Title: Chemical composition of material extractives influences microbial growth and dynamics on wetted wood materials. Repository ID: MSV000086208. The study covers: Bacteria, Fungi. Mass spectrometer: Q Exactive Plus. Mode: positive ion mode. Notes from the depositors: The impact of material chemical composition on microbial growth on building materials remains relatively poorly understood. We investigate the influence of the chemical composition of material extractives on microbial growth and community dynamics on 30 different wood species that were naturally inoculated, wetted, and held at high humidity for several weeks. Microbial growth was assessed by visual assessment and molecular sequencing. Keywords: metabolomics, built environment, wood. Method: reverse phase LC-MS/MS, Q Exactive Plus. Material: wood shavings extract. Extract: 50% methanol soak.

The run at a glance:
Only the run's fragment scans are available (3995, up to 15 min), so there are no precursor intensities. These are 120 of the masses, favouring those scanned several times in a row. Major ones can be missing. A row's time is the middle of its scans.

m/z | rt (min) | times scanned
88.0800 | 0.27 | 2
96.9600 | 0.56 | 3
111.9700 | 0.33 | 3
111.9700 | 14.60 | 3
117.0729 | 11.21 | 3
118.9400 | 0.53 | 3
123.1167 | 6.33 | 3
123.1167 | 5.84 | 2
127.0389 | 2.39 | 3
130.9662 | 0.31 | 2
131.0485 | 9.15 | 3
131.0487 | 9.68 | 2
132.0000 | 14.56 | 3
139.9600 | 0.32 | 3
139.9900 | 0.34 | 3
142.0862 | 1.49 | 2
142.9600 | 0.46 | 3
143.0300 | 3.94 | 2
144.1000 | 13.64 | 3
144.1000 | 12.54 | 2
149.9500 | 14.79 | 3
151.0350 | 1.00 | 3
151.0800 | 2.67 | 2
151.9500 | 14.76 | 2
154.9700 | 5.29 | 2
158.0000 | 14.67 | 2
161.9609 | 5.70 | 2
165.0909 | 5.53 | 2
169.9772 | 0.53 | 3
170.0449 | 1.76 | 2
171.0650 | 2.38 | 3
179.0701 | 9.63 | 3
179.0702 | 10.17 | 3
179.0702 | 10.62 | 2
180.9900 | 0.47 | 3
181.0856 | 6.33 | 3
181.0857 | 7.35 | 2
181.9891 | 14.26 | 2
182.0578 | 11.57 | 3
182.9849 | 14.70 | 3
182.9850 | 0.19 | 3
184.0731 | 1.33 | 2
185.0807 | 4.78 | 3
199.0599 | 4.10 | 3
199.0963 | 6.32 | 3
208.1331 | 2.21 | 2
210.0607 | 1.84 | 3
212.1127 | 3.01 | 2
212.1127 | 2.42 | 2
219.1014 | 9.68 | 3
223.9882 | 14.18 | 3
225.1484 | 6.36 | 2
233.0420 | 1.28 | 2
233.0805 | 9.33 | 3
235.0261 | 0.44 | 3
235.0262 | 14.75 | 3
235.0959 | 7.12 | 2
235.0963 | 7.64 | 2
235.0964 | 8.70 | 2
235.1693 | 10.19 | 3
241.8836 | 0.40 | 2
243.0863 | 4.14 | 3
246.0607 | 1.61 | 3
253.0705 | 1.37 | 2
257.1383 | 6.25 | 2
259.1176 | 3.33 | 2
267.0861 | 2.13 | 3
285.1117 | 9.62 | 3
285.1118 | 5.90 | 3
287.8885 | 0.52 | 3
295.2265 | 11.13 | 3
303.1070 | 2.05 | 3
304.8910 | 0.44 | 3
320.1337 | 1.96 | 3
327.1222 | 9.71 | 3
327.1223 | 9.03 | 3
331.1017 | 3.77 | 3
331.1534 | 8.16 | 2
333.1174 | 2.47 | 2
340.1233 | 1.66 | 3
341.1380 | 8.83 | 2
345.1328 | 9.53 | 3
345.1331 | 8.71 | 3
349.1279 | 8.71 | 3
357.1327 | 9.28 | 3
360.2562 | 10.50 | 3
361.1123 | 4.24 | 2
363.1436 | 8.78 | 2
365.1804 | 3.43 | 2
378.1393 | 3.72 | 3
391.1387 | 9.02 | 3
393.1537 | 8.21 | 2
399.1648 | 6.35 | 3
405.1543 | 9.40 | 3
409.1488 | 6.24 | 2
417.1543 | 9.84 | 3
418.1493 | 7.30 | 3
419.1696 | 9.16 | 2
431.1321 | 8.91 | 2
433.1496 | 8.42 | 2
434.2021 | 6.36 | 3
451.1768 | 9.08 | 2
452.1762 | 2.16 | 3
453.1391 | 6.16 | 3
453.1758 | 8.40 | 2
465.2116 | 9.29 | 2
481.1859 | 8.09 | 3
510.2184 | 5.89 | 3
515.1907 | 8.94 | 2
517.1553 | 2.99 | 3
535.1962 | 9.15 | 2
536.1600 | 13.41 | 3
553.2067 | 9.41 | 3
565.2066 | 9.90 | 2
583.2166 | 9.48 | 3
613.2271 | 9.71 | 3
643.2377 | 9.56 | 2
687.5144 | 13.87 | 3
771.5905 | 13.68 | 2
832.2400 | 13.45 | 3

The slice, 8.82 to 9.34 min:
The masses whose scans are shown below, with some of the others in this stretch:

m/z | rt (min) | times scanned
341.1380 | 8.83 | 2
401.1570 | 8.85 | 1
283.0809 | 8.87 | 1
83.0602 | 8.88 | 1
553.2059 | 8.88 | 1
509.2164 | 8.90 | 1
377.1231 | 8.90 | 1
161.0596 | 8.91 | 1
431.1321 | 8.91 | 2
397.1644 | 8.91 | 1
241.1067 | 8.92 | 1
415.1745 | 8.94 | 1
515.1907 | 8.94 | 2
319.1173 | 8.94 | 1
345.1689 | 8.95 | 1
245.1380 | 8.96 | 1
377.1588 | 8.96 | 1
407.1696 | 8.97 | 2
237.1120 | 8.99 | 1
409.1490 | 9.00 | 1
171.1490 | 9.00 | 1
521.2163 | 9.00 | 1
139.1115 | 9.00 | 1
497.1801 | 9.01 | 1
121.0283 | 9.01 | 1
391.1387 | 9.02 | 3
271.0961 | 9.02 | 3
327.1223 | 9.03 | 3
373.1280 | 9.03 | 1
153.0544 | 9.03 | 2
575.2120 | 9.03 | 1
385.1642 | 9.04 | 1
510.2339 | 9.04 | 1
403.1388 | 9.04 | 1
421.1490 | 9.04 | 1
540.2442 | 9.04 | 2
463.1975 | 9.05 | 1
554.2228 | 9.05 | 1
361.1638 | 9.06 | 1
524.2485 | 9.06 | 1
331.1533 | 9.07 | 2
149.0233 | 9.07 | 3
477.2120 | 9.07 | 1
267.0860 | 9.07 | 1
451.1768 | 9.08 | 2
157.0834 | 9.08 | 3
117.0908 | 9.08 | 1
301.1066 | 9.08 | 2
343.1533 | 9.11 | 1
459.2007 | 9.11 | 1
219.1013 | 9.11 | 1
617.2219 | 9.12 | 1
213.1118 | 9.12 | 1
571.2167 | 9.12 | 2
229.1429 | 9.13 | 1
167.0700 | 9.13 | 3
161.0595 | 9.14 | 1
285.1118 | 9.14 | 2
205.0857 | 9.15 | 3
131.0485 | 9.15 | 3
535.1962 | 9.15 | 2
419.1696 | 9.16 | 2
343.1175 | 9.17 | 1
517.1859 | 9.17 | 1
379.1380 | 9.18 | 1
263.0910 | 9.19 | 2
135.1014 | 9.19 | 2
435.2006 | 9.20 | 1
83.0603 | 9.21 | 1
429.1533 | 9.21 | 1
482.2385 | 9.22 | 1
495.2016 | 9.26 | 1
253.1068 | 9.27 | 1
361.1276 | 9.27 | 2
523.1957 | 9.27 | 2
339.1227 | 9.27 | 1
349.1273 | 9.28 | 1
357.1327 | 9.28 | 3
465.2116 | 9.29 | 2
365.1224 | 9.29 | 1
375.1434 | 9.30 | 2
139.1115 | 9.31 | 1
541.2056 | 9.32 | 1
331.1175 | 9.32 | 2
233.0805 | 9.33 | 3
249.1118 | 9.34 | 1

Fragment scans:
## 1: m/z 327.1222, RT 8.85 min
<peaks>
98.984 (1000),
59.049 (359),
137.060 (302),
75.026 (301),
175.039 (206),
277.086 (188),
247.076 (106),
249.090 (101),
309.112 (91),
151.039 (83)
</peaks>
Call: Best ion formula, uncertain: C19H19O5+. A better scan would help confirm this.

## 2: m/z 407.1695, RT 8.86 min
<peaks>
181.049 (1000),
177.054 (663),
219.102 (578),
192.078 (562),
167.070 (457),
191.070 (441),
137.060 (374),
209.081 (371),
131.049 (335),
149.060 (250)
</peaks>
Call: Ion C21H27O8+, likely [M+H]+ of C21H26O8; structure open.
Candidates for C21H26O8 [M+H]+, with the chance of each:
- COc1cc(C(O)C(CO)Oc2c(OC)cc(C=CCO)cc2OC)ccc1O 0.07
- CC=C(C)C(=O)OC(c1cc(OC)c2c(c1)OCO2)C(C)OC(=O)C1(C)OC1C 0.05
- something else 0.88
Annotated peaks:
- 131.049: C9H7O+
- 137.060: C8H9O2+
- 149.060: C9H9O2+
- 167.070: C9H11O3+
- 177.054: C10H9O3+
- 181.049: C9H9O4+
- 191.070: C11H11O3+
- 192.078: C11H12O3+•
- 209.081: C11H13O4+
- 219.102: C13H15O3+

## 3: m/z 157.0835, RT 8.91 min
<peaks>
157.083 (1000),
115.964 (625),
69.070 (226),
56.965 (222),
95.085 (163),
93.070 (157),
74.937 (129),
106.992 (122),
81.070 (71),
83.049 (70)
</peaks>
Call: Best ion formula, uncertain: C6H14NaO3+. A better scan would help confirm this. Some main peaks are unassigned, so the spectrum may be mixed.

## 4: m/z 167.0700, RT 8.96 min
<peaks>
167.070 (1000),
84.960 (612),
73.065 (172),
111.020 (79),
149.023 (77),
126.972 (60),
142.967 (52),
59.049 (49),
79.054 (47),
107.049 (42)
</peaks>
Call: Ion C9H11O3+, likely [M+H]+ of C9H10O3; structure open.

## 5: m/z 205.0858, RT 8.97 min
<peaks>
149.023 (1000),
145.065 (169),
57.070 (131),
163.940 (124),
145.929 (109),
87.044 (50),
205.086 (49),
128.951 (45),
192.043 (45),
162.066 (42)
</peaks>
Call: [M+H-H2O]+ of C12H14O4; best candidate, uncertain: Monobutyl phthalate, CCCCOC(=O)c1ccccc1C(=O)O.
Candidates for C12H14O4 [M+H-H2O]+, with the chance of each:
- Monobutyl phthalate, CCCCOC(=O)c1ccccc1C(=O)O 0.63
- something else 0.37
Annotated peaks:
- 57.070: C4H9+
- 87.044: C4H7O2+
- 145.065: C10H9O+ loss of C2H4O2
- 149.023: C8H5O3+ loss of C4H8
- 205.086: C12H13O3+ precursor

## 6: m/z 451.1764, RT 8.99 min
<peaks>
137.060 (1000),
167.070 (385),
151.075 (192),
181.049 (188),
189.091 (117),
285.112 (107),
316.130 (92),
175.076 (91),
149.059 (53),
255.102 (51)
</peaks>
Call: Best ion formula, uncertain: C26H27O7+. A better scan would help confirm this.
Candidates for C26H26O7 [M+H]+, with the chance of each:
- COc1cc(C2Oc3cc(OCCO)c4c(c3CC2O)CCc2cc(O)ccc2-4)ccc1O 0.22
- something else 0.78
Annotated peaks:
- 137.060: C8H9O2+
- 149.059: C9H9O2+
- 151.075: C9H11O2+
- 167.070: C9H11O3+
- 175.076: C11H11O2+
- 181.049: C9H9O4+
- 189.091: C12H13O2+
- 255.102: C16H15O3+
- 285.112: C17H17O4+

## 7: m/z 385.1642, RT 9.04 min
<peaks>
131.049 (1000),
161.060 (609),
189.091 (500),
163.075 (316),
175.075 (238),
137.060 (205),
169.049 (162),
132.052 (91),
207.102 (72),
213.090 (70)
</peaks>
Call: Level 4: C22H25O6+.
Annotated peaks:
- 131.049: C9H7O+
- 137.060: C8H9O2+
- 161.060: C10H9O2+
- 163.075: C10H11O2+
- 169.049: C8H9O4+
- 175.075: C11H11O2+
- 189.091: C12H13O2+
- 207.102: C12H15O3+
- 213.090: C14H13O2+

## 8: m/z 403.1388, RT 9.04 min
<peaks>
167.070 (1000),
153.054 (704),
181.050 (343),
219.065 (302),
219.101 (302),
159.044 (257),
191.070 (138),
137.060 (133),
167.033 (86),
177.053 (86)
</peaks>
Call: Ion formula C21H23O8+; adduct and structure open.
Annotated peaks:
- 137.060: C8H9O2+
- 153.054: C8H9O3+
- 159.044: C10H7O2+
- 167.033: C8H7O4+
- 167.070: C9H11O3+
- 181.050: C9H9O4+
- 191.070: C11H11O3+
- 219.065: C12H11O4+
- 219.101: C13H15O3+

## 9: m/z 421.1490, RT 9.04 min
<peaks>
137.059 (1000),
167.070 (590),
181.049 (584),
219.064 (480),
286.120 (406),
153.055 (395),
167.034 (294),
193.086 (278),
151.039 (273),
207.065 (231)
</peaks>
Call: Ion C21H25O9+, likely [M+H]+ of C21H24O9; structure open. Likely class: Furanoid lignans.
Annotated peaks:
- 137.059: C8H9O2+
- 151.039: C8H7O3+
- 153.055: C8H9O3+
- 167.034: C8H7O4+
- 167.070: C9H11O3+
- 181.049: C9H9O4+
- 193.086: C11H13O3+
- 207.065: C11H11O4+
- 219.064: C12H11O4+
- 286.120: C17H18O4+•

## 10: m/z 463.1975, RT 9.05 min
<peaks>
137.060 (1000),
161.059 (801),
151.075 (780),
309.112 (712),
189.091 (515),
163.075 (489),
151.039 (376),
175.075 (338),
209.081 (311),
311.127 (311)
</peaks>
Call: Ranked ion formulas (unconfirmed): C25H27N4O5+ 0.21. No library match.

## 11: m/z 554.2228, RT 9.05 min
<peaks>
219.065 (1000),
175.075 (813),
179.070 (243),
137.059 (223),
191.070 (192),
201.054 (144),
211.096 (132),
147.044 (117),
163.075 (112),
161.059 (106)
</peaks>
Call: Ion C26H36NO12+, likely [M+NH4]+ of C26H32O12; structure open.
Annotated peaks:
- 137.059: C8H9O2+
- 147.044: C9H7O2+
- 161.059: C10H9O2+
- 163.075: C10H11O2+
- 175.075: C11H11O2+
- 179.070: C10H11O3+
- 191.070: C11H11O3+
- 201.054: C12H9O3+
- 211.096: C11H15O4+
- 219.065: C12H11O4+

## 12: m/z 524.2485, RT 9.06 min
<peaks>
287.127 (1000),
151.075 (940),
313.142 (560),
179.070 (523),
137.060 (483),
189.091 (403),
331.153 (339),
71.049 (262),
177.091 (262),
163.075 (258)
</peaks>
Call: [M+NH4]+ of C26H34O10; a weak lead is COc1ccc(C2Oc3c(OC)cc(CCCO)cc3C2COC2OC(C)C(O)C(O)C2O)cc1O or something close to it. Likely class: 2-arylbenzofuran flavonoids.
Annotated peaks:
- 71.049: C4H7O+
- 137.060: C8H9O2+
- 151.075: C9H11O2+
- 163.075: C10H11O2+
- 177.091: C11H13O2+
- 179.070: C10H11O3+
- 189.091: C12H13O2+
- 287.127: C17H19O4+
- 313.142: C19H21O4+
- 331.153: C19H23O5+

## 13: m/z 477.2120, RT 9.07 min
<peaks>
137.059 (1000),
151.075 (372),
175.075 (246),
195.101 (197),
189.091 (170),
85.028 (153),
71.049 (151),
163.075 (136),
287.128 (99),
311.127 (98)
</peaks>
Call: Ion C25H33O9+, likely [M+H]+ of C25H32O9; structure open.
Annotated peaks:
- 71.049: C4H7O+
- 85.028: C4H5O2+
- 137.059: C8H9O2+
- 151.075: C9H11O2+
- 163.075: C10H11O2+
- 175.075: C11H11O2+
- 189.091: C12H13O2+
- 195.101: C11H15O3+
- 287.128: C17H19O4+
- 311.127: C19H19O4+

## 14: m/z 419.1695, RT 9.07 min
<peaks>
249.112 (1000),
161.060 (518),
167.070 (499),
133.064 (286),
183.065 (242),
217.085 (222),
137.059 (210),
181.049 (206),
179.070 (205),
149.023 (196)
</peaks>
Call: Ion C22H27O8+, likely [M+H]+ of C22H26O8; structure open.
Candidates, with the chance of each:
- syringaresinol, COc1cc(C2OCC3C(c4cc(OC)c(O)c(OC)c4)OCC23)cc(OC)c1O as [M+H]+ 0.46
- COc1cc(C2OC(c3cc(OC)c(O)c(OC)c3)C(CO)C2CO)cc(OC)c1O as [M+H-H2O]+ 0.03
- something else 0.51
Annotated peaks:
- 133.064: C9H9O+
- 137.059: C8H9O2+
- 149.023: C8H5O3+
- 161.060: C10H9O2+
- 167.070: C9H11O3+
- 179.070: C10H11O3+
- 181.049: C9H9O4+
- 183.065: C9H11O4+
- 217.085: C13H13O3+
- 249.112: C14H17O4+

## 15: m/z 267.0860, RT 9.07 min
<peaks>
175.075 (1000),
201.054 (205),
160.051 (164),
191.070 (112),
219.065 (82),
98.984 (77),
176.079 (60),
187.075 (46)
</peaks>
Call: Ion C13H15O6+, likely [M+H]+ of C13H14O6; structure open.
Annotated peaks:
- 160.051: C10H8O2+•
- 175.075: C11H11O2+ loss of C2H4O4
- 187.075: C12H11O2+ loss of CH4O4
- 191.070: C11H11O3+ loss of C2H4O3
- 201.054: C12H9O3+
- 219.065: C12H11O4+ loss of CH4O2

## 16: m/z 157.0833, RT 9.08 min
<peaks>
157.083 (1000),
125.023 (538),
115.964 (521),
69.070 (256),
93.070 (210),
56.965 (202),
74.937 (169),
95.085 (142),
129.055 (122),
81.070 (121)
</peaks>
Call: Best ion formula, uncertain: C6H14NaO3+. A better scan would help confirm this. Some main peaks are unassigned, so the spectrum may be mixed.

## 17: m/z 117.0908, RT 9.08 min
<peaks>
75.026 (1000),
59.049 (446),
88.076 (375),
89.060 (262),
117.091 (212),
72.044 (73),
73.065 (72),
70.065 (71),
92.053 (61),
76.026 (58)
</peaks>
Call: Ion formula C6H13O2+; adduct and structure open. Another ion of the same compound would help confirm this.

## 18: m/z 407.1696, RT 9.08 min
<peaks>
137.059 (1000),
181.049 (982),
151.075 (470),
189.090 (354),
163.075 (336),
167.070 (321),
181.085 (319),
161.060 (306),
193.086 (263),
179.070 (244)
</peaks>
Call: Ion C21H27O8+, likely [M+H]+ of C21H26O8; structure open.
Annotated peaks:
- 137.059: C8H9O2+
- 151.075: C9H11O2+
- 161.060: C10H9O2+
- 163.075: C10H11O2+
- 167.070: C9H11O3+
- 179.070: C10H11O3+
- 181.049: C9H9O4+
- 181.085: C10H13O3+
- 189.090: C12H13O2+
- 193.086: C11H13O3+

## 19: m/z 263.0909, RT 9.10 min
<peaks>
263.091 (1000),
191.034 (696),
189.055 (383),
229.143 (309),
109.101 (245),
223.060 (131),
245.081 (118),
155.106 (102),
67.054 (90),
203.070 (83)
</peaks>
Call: Best ion formula, uncertain: C14H15O5+. A better scan would help confirm this.
Candidates for C14H14O5 [M+H]+, with the chance of each:
- Celereoin, CC(C)(O)C1Cc2c(cc3oc(=O)ccc3c2O)O1 0.10
- CC1(C)Oc2ccc3c(=O)ccoc3c2C(O)C1O 0.04
- something else 0.86
Annotated peaks:
- 67.054: C5H7+
- 189.055: C11H9O3+ loss of C3H6O2
- 191.034: C10H7O4+ loss of C4H8O
- 203.070: C12H11O3+ loss of C2H4O2
- 223.060: C11H11O5+ loss of C3H4
- 245.081: C14H13O4+ loss of H2O
- 263.091: C14H15O5+ precursor

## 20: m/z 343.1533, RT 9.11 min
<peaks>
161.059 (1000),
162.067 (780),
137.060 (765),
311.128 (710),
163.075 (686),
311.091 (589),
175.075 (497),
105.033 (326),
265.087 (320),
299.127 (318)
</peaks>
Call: Ion formula C20H23O5+; adduct and structure open.
Annotated peaks:
- 105.033: C7H5O+
- 137.060: C8H9O2+
- 161.059: C10H9O2+
- 162.067: C10H10O2+•
- 163.075: C10H11O2+
- 175.075: C11H11O2+
- 265.087: C17H13O3+
- 299.127: C18H19O4+ loss of C2H4O
- 311.128: C19H19O4+ loss of CH4O

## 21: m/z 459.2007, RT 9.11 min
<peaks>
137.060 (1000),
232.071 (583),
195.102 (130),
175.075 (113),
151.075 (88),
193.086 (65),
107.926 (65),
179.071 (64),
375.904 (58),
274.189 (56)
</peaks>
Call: Ranked ion formulas (unconfirmed): C23H32NaO8+ 0.11. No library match.

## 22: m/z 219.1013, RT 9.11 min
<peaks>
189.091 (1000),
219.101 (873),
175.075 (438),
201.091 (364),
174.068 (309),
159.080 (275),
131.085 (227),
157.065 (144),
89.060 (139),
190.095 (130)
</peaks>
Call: Ion formula C13H15O3+; adduct and structure open.
Annotated peaks:
- 131.085: C10H11+ loss of C3H4O3
- 157.065: C11H9O+ loss of C2H6O2
- 159.080: C11H11O+ loss of C2H4O2
- 174.068: C11H10O2+•
- 175.075: C11H11O2+ loss of C2H4O
- 189.091: C12H13O2+ loss of CH2O
- 201.091: C13H13O2+ loss of H2O
- 219.101: C13H15O3+ precursor

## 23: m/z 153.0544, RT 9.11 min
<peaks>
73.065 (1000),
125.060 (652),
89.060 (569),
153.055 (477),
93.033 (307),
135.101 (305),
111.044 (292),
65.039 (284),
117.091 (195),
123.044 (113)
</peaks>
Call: Ion formula C8H9O3+; adduct and structure open.

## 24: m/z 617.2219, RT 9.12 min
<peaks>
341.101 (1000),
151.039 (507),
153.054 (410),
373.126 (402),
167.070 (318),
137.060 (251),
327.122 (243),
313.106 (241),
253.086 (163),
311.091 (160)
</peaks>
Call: Ion C31H37O13+, likely [M+H]+ of C31H36O13; structure open.
Annotated peaks:
- 137.060: C8H9O2+
- 151.039: C8H7O3+
- 153.054: C8H9O3+
- 167.070: C9H11O3+
- 253.086: C16H13O3+
- 311.091: C18H15O5+
- 313.106: C18H17O5+
- 327.122: C19H19O5+
- 341.101: C19H17O6+
- 373.126: C20H21O7+

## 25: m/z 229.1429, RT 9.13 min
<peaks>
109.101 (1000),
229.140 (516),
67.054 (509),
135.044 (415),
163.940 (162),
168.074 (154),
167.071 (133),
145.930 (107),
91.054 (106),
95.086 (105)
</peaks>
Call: Best ion formula, uncertain: C12H21O4+.
Candidates for C12H20O4 [M+H]+, with the chance of each:
- 1,10-dimethyl ester-2-decenedioic acid, COC(=O)C=CCCCCCCC(=O)OC 0.16
- methyl 3-acetyloxy-2-methylideneoctanoate, C=C(C(=O)OC)C(CCCCC)OC(C)=O 0.03
- something else 0.81
Annotated peaks:
- 67.054: C5H7+
- 91.054: C7H7+
- 95.086: C7H11+
- 109.101: C8H13+
- 167.071: C9H11O3+

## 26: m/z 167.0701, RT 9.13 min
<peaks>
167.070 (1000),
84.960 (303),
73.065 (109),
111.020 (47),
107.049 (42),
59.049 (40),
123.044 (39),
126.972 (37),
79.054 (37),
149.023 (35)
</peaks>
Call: Best ion formula, uncertain: C9H11O3+. May be an in-source fragment.

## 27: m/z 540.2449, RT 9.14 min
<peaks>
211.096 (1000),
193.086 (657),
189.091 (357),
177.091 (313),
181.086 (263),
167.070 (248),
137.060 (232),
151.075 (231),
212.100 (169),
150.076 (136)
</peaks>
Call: Ion C26H38NO11+, likely [M+NH4]+ of C26H34O11; structure open.
Annotated peaks:
- 137.060: C8H9O2+
- 150.076: C5H12NO4+
- 151.075: C9H11O2+
- 167.070: C9H11O3+
- 177.091: C11H13O2+
- 181.086: C10H13O3+
- 189.091: C12H13O2+
- 193.086: C11H13O3+
- 211.096: C11H15O4+

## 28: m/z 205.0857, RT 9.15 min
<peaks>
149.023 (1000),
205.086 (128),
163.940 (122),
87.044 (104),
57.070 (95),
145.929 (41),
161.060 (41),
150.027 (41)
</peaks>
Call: [M+H-H2O]+ of C12H14O4; best candidate, uncertain: Monobutyl phthalate, CCCCOC(=O)c1ccccc1C(=O)O.
Candidates for C12H14O4 [M+H-H2O]+, with the chance of each:
- Monobutyl phthalate, CCCCOC(=O)c1ccccc1C(=O)O 0.64
- something else 0.36
Annotated peaks:
- 57.070: C4H9+
- 87.044: C4H7O2+
- 149.023: C8H5O3+ loss of C4H8
- 161.060: C10H9O2+ loss of C2H4O
- 205.086: C12H13O3+ precursor

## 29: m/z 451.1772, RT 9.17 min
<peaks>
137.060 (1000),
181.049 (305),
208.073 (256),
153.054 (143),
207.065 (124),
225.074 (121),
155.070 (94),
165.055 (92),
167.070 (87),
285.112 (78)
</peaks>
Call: Fragments with one fitting formula: 155.070 C8H11O3+. Ranked ion formulas (unconfirmed): C23H31O7S+ 0.15. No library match.

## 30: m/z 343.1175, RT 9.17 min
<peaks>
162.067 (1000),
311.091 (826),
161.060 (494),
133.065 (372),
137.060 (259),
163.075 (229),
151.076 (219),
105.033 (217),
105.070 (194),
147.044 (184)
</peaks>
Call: Ion formula C19H19O6+; adduct and structure open.
Annotated peaks:
- 105.033: C7H5O+
- 105.070: C8H9+
- 133.065: C9H9O+
- 137.060: C8H9O2+
- 147.044: C9H7O2+
- 151.076: C9H11O2+
- 161.060: C10H9O2+
- 162.067: C10H10O2+•
- 163.075: C10H11O2+
- 311.091: C18H15O5+ loss of CH4O

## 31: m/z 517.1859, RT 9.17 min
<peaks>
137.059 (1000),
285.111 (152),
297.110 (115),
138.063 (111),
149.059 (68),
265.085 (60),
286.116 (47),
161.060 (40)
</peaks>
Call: Best ion formula, uncertain: C30H29O8+. Another ion of the same compound would help confirm this.
Annotated peaks:
- 137.059: C8H9O2+
- 149.059: C9H9O2+
- 161.060: C10H9O2+
- 265.085: C17H13O3+
- 285.111: C17H17O4+
- 297.110: C18H17O4+

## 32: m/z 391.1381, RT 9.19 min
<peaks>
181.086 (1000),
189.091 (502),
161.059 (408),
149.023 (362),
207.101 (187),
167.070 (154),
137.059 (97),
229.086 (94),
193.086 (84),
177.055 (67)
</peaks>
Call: Ion C20H23O8+, likely [M+H]+ of C20H22O8; structure open.
Annotated peaks:
- 137.059: C8H9O2+
- 149.023: C8H5O3+
- 161.059: C10H9O2+
- 167.070: C9H11O3+
- 177.055: C10H9O3+
- 181.086: C10H13O3+
- 189.091: C12H13O2+
- 193.086: C11H13O3+
- 207.101: C12H15O3+
- 229.086: C14H13O3+

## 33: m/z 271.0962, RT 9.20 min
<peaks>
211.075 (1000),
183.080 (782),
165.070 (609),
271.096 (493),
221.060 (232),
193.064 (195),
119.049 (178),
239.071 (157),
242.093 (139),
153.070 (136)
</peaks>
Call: [M+H]+ of C16H14O4; a weak lead is COc1cc(C=Cc2ccc(O)c(C=O)c2)ccc1O or something close to it. Likely class: Stilbenes.
Candidates for C16H14O4 [M+H]+, with the chance of each:
- COc1cc(C=Cc2ccc(O)c(C=O)c2)ccc1O 0.12
- COc1cc(C=Cc2ccc(O)cc2)cc(C=O)c1O (in silico) 0.05
- something else 0.83
Annotated peaks:
- 119.049: C8H7O+
- 153.070: C12H9+
- 165.070: C13H9+
- 183.080: C13H11O+ loss of C3H4O3
- 193.064: C14H9O+ loss of C2H6O3
- 211.075: C14H11O2+ loss of C2H4O2
- 221.060: C15H9O2+
- 239.071: C15H11O3+ loss of CH4O
- 242.093: C15H14O3+•
- 271.096: C16H15O4+ precursor

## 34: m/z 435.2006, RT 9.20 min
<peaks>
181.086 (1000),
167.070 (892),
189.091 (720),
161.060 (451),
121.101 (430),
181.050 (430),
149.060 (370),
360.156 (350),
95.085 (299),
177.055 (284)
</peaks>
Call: Ion C23H31O8+, likely [M+H]+ of C23H30O8; structure open.
Annotated peaks:
- 95.085: C7H11+
- 121.101: C9H13+
- 149.060: C9H9O2+
- 161.060: C10H9O2+
- 167.070: C9H11O3+
- 177.055: C10H9O3+
- 181.050: C9H9O4+
- 181.086: C10H13O3+
- 189.091: C12H13O2+
- 360.156: C20H24O6+•

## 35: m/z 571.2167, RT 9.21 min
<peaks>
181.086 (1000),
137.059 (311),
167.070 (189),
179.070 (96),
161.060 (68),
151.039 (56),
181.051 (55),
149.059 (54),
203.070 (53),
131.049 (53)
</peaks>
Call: Ion formula C30H35O11+; adduct and structure open.
Annotated peaks:
- 131.049: C9H7O+
- 137.059: C8H9O2+
- 149.059: C9H9O2+
- 151.039: C8H7O3+
- 161.060: C10H9O2+
- 167.070: C9H11O3+
- 179.070: C10H11O3+
- 181.086: C10H13O3+
- 203.070: C12H11O3+

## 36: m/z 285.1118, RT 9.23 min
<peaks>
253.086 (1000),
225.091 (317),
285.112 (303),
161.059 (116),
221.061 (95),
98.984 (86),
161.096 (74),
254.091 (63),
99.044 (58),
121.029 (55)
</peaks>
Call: Ion formula C17H17O4+; adduct and structure open. A better scan would help confirm this.
Candidates, with the chance of each:
- guaiacyl chalcone, COc1cc(C=CC(O)c2ccc(O)c(OC)c2)ccc1O as [M+H-H2O]+ 0.09
- COC(=O)C(=Cc1ccc(O)c(OC)c1)c1ccccc1 as [M+H]+ (in silico) 0.03
- something else 0.88
Annotated peaks:
- 99.044: C5H7O2+
- 161.059: C10H9O2+
- 161.096: C11H13O+
- 225.091: C15H13O2+ loss of C2H4O2
- 253.086: C16H13O3+ loss of CH4O
- 285.112: C17H17O4+ precursor

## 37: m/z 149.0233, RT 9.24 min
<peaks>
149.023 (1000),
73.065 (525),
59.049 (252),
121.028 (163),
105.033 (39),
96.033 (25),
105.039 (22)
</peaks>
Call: Best ion formula, uncertain: C8H5O3+. A better scan would help confirm this.

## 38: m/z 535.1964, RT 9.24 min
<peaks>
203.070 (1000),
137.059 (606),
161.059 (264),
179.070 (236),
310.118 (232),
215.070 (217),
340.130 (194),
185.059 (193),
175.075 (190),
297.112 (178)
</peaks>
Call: Best ion formula, uncertain: C30H31O9+.
Candidates for C30H30O9 [M+H]+, with the chance of each:
- COc1cc(C2Oc3c(OC)cc(C4Oc5c(OC)cc(C=CC=O)cc5C4CO)cc3C2CO)ccc1O 0.20
- something else 0.80
Annotated peaks:
- 137.059: C8H9O2+
- 161.059: C10H9O2+
- 175.075: C11H11O2+
- 179.070: C10H11O3+
- 185.059: C12H9O2+
- 203.070: C12H11O3+
- 215.070: C13H11O3+
- 297.112: C18H17O4+
- 310.118: C19H18O4+•
- 340.130: C20H20O5+•

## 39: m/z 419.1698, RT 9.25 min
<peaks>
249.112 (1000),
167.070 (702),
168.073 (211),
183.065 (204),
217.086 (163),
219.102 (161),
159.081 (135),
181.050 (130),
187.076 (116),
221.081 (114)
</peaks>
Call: Ion C22H27O8+, likely [M+H]+ of C22H26O8; structure open.
Candidates for C22H26O8 [M+H]+, with the chance of each:
- syringaresinol, COc1cc(C2OCC3C(c4cc(OC)c(O)c(OC)c4)OCC23)cc(OC)c1O 0.08
- COc1cc2c(c(OC)c1O)C1c3c(cc(OC)c(O)c3OC)OCC(C2)C1CO 0.06
- something else 0.86
Annotated peaks:
- 159.081: C11H11O+
- 167.070: C9H11O3+
- 181.050: C9H9O4+
- 183.065: C9H11O4+
- 187.076: C12H11O2+
- 217.086: C13H13O3+
- 219.102: C13H15O3+
- 221.081: C12H13O4+
- 249.112: C14H17O4+

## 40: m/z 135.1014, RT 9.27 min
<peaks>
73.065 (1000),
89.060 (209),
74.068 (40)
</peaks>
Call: [M+H]+ of C6H14O3, probably 2-(2-Ethoxyethoxy)ethanol, CCOCCOCCO. Likely class: Organooxygen compounds.
Candidates for C6H14O3 [M+H]+, with the chance of each:
- 2-(2-Ethoxyethoxy)ethanol, CCOCCOCCO 0.80
- something else 0.20
Annotated peaks:
- 73.065: C4H9O+ (piece *CCOCC)
- 89.060: C4H9O2+ loss of C2H6O

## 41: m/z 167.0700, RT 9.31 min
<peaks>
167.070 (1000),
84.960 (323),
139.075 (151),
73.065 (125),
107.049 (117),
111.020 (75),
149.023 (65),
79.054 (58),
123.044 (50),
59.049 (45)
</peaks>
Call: Ion C9H11O3+, likely [M+H]+ of C9H10O3; structure open.

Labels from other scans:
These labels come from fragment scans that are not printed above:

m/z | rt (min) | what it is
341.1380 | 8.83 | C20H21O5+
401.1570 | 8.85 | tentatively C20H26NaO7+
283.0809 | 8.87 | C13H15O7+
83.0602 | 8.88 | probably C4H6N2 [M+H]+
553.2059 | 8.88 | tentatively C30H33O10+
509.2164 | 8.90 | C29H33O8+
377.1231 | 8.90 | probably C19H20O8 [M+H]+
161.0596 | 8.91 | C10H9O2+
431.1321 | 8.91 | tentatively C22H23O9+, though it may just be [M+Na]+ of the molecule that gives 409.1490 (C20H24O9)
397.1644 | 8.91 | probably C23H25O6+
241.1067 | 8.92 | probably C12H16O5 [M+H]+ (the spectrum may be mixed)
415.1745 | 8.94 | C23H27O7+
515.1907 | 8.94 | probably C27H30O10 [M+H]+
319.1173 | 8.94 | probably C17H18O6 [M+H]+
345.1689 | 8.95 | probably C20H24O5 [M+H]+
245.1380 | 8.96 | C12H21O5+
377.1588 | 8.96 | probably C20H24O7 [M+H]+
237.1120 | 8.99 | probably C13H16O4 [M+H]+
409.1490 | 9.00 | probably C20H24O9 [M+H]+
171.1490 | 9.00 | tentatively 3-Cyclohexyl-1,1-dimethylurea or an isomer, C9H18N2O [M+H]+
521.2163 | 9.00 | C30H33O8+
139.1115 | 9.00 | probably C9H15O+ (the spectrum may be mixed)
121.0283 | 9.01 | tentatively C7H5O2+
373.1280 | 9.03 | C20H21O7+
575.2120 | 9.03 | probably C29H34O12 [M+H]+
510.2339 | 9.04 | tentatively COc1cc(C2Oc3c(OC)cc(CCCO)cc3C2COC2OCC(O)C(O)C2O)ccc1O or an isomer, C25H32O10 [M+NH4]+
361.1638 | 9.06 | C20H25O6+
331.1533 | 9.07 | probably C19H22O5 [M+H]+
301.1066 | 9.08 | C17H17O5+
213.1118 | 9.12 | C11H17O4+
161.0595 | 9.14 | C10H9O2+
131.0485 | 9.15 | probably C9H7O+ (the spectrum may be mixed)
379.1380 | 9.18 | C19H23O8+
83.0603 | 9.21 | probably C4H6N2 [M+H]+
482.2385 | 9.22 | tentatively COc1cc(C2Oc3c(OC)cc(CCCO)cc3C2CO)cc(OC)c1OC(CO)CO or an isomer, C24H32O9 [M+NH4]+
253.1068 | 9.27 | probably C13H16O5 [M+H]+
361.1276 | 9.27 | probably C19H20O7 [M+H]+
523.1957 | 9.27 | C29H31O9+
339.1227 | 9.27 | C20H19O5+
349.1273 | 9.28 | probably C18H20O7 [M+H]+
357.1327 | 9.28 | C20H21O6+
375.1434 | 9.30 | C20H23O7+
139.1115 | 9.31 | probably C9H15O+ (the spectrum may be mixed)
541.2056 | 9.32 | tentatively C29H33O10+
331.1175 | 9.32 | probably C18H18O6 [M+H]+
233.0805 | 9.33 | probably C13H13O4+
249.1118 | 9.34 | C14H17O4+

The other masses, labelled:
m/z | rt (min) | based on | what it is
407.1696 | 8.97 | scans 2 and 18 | probably C21H26O8 [M+H]+
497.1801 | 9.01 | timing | probably [M+H-H2O]+ of the molecule that gives 515.1907 (C27H30O10)
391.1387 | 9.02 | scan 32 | probably C20H22O8 [M+H]+
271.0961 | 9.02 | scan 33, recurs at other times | tentatively COc1cc(C=Cc2ccc(O)c(C=O)c2)ccc1O or an isomer, C16H14O4 [M+H]+ (perhaps background, or a peak's tail)
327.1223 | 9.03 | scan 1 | tentatively C19H19O5+
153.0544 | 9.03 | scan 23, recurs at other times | probably C8H9O3+ (perhaps background, or a peak's tail)
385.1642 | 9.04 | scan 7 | C22H25O6+
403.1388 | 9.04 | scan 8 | C21H23O8+
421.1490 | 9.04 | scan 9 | probably C21H24O9 [M+H]+
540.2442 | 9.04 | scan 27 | probably C26H34O11 [M+NH4]+
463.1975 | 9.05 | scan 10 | not assigned
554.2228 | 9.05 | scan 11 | probably C26H32O12 [M+NH4]+
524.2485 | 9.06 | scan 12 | tentatively COc1ccc(C2Oc3c(OC)cc(CCCO)cc3C2COC2OC(C)C(O)C(O)C2O)cc1O or an isomer, C26H34O10 [M+NH4]+
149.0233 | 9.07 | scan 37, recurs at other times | tentatively C8H5O3+ (perhaps background, or a peak's tail)
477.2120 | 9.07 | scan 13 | probably C25H32O9 [M+H]+
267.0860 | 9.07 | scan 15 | probably C13H14O6 [M+H]+
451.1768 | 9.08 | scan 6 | tentatively C26H27O7+
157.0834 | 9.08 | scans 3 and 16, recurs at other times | tentatively C6H14NaO3+ (the spectrum may be mixed) (perhaps background, or a peak's tail)
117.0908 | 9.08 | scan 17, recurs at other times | probably C6H13O2+ (perhaps background, or a peak's tail)
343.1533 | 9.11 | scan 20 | C20H23O5+
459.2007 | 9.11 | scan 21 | not assigned
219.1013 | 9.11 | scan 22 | C13H15O3+
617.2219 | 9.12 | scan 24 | probably C31H36O13 [M+H]+
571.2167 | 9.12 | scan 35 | C30H35O11+
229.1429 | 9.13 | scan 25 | tentatively C12H21O4+
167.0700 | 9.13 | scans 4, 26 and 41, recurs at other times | probably C9H10O3 [M+H]+ (perhaps background, or a peak's tail)
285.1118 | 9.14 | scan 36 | probably C17H17O4+
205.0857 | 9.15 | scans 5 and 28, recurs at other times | tentatively Monobutyl phthalate, C12H14O4 [M+H-H2O]+, usually a lab contaminant (perhaps background, or a peak's tail)
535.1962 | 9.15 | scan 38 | tentatively C30H31O9+
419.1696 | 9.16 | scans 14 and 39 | probably C22H26O8 [M+H]+
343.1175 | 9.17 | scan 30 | C19H19O6+
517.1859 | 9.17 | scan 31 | tentatively C30H29O8+
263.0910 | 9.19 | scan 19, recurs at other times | tentatively C14H15O5+ (perhaps background, or a peak's tail)
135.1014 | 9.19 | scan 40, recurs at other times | likely 2-(2-Ethoxyethoxy)ethanol, C6H14O3 [M+H]+, usually a lab contaminant (perhaps background, or a peak's tail)
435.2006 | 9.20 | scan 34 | probably C23H30O8 [M+H]+
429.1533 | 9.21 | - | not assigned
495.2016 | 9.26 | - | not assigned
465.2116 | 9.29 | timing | probably [M+H]+ of the molecule that gives 482.2385 (C24H32O9)
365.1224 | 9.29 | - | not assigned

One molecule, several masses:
- At 8.94 min, 2 masses probably come from one molecule, C27H30O10: 515.1907 [M+H]+ and 497.1801 [M+H-H2O]+.
- At 9.22 min, 2 masses probably come from one molecule, tentatively COc1cc(C2Oc3c(OC)cc(CCCO)cc3C2CO)cc(OC)c1OC(CO)CO or an isomer (C24H32O9): 482.2385 [M+NH4]+ and 465.2116 [M+H]+.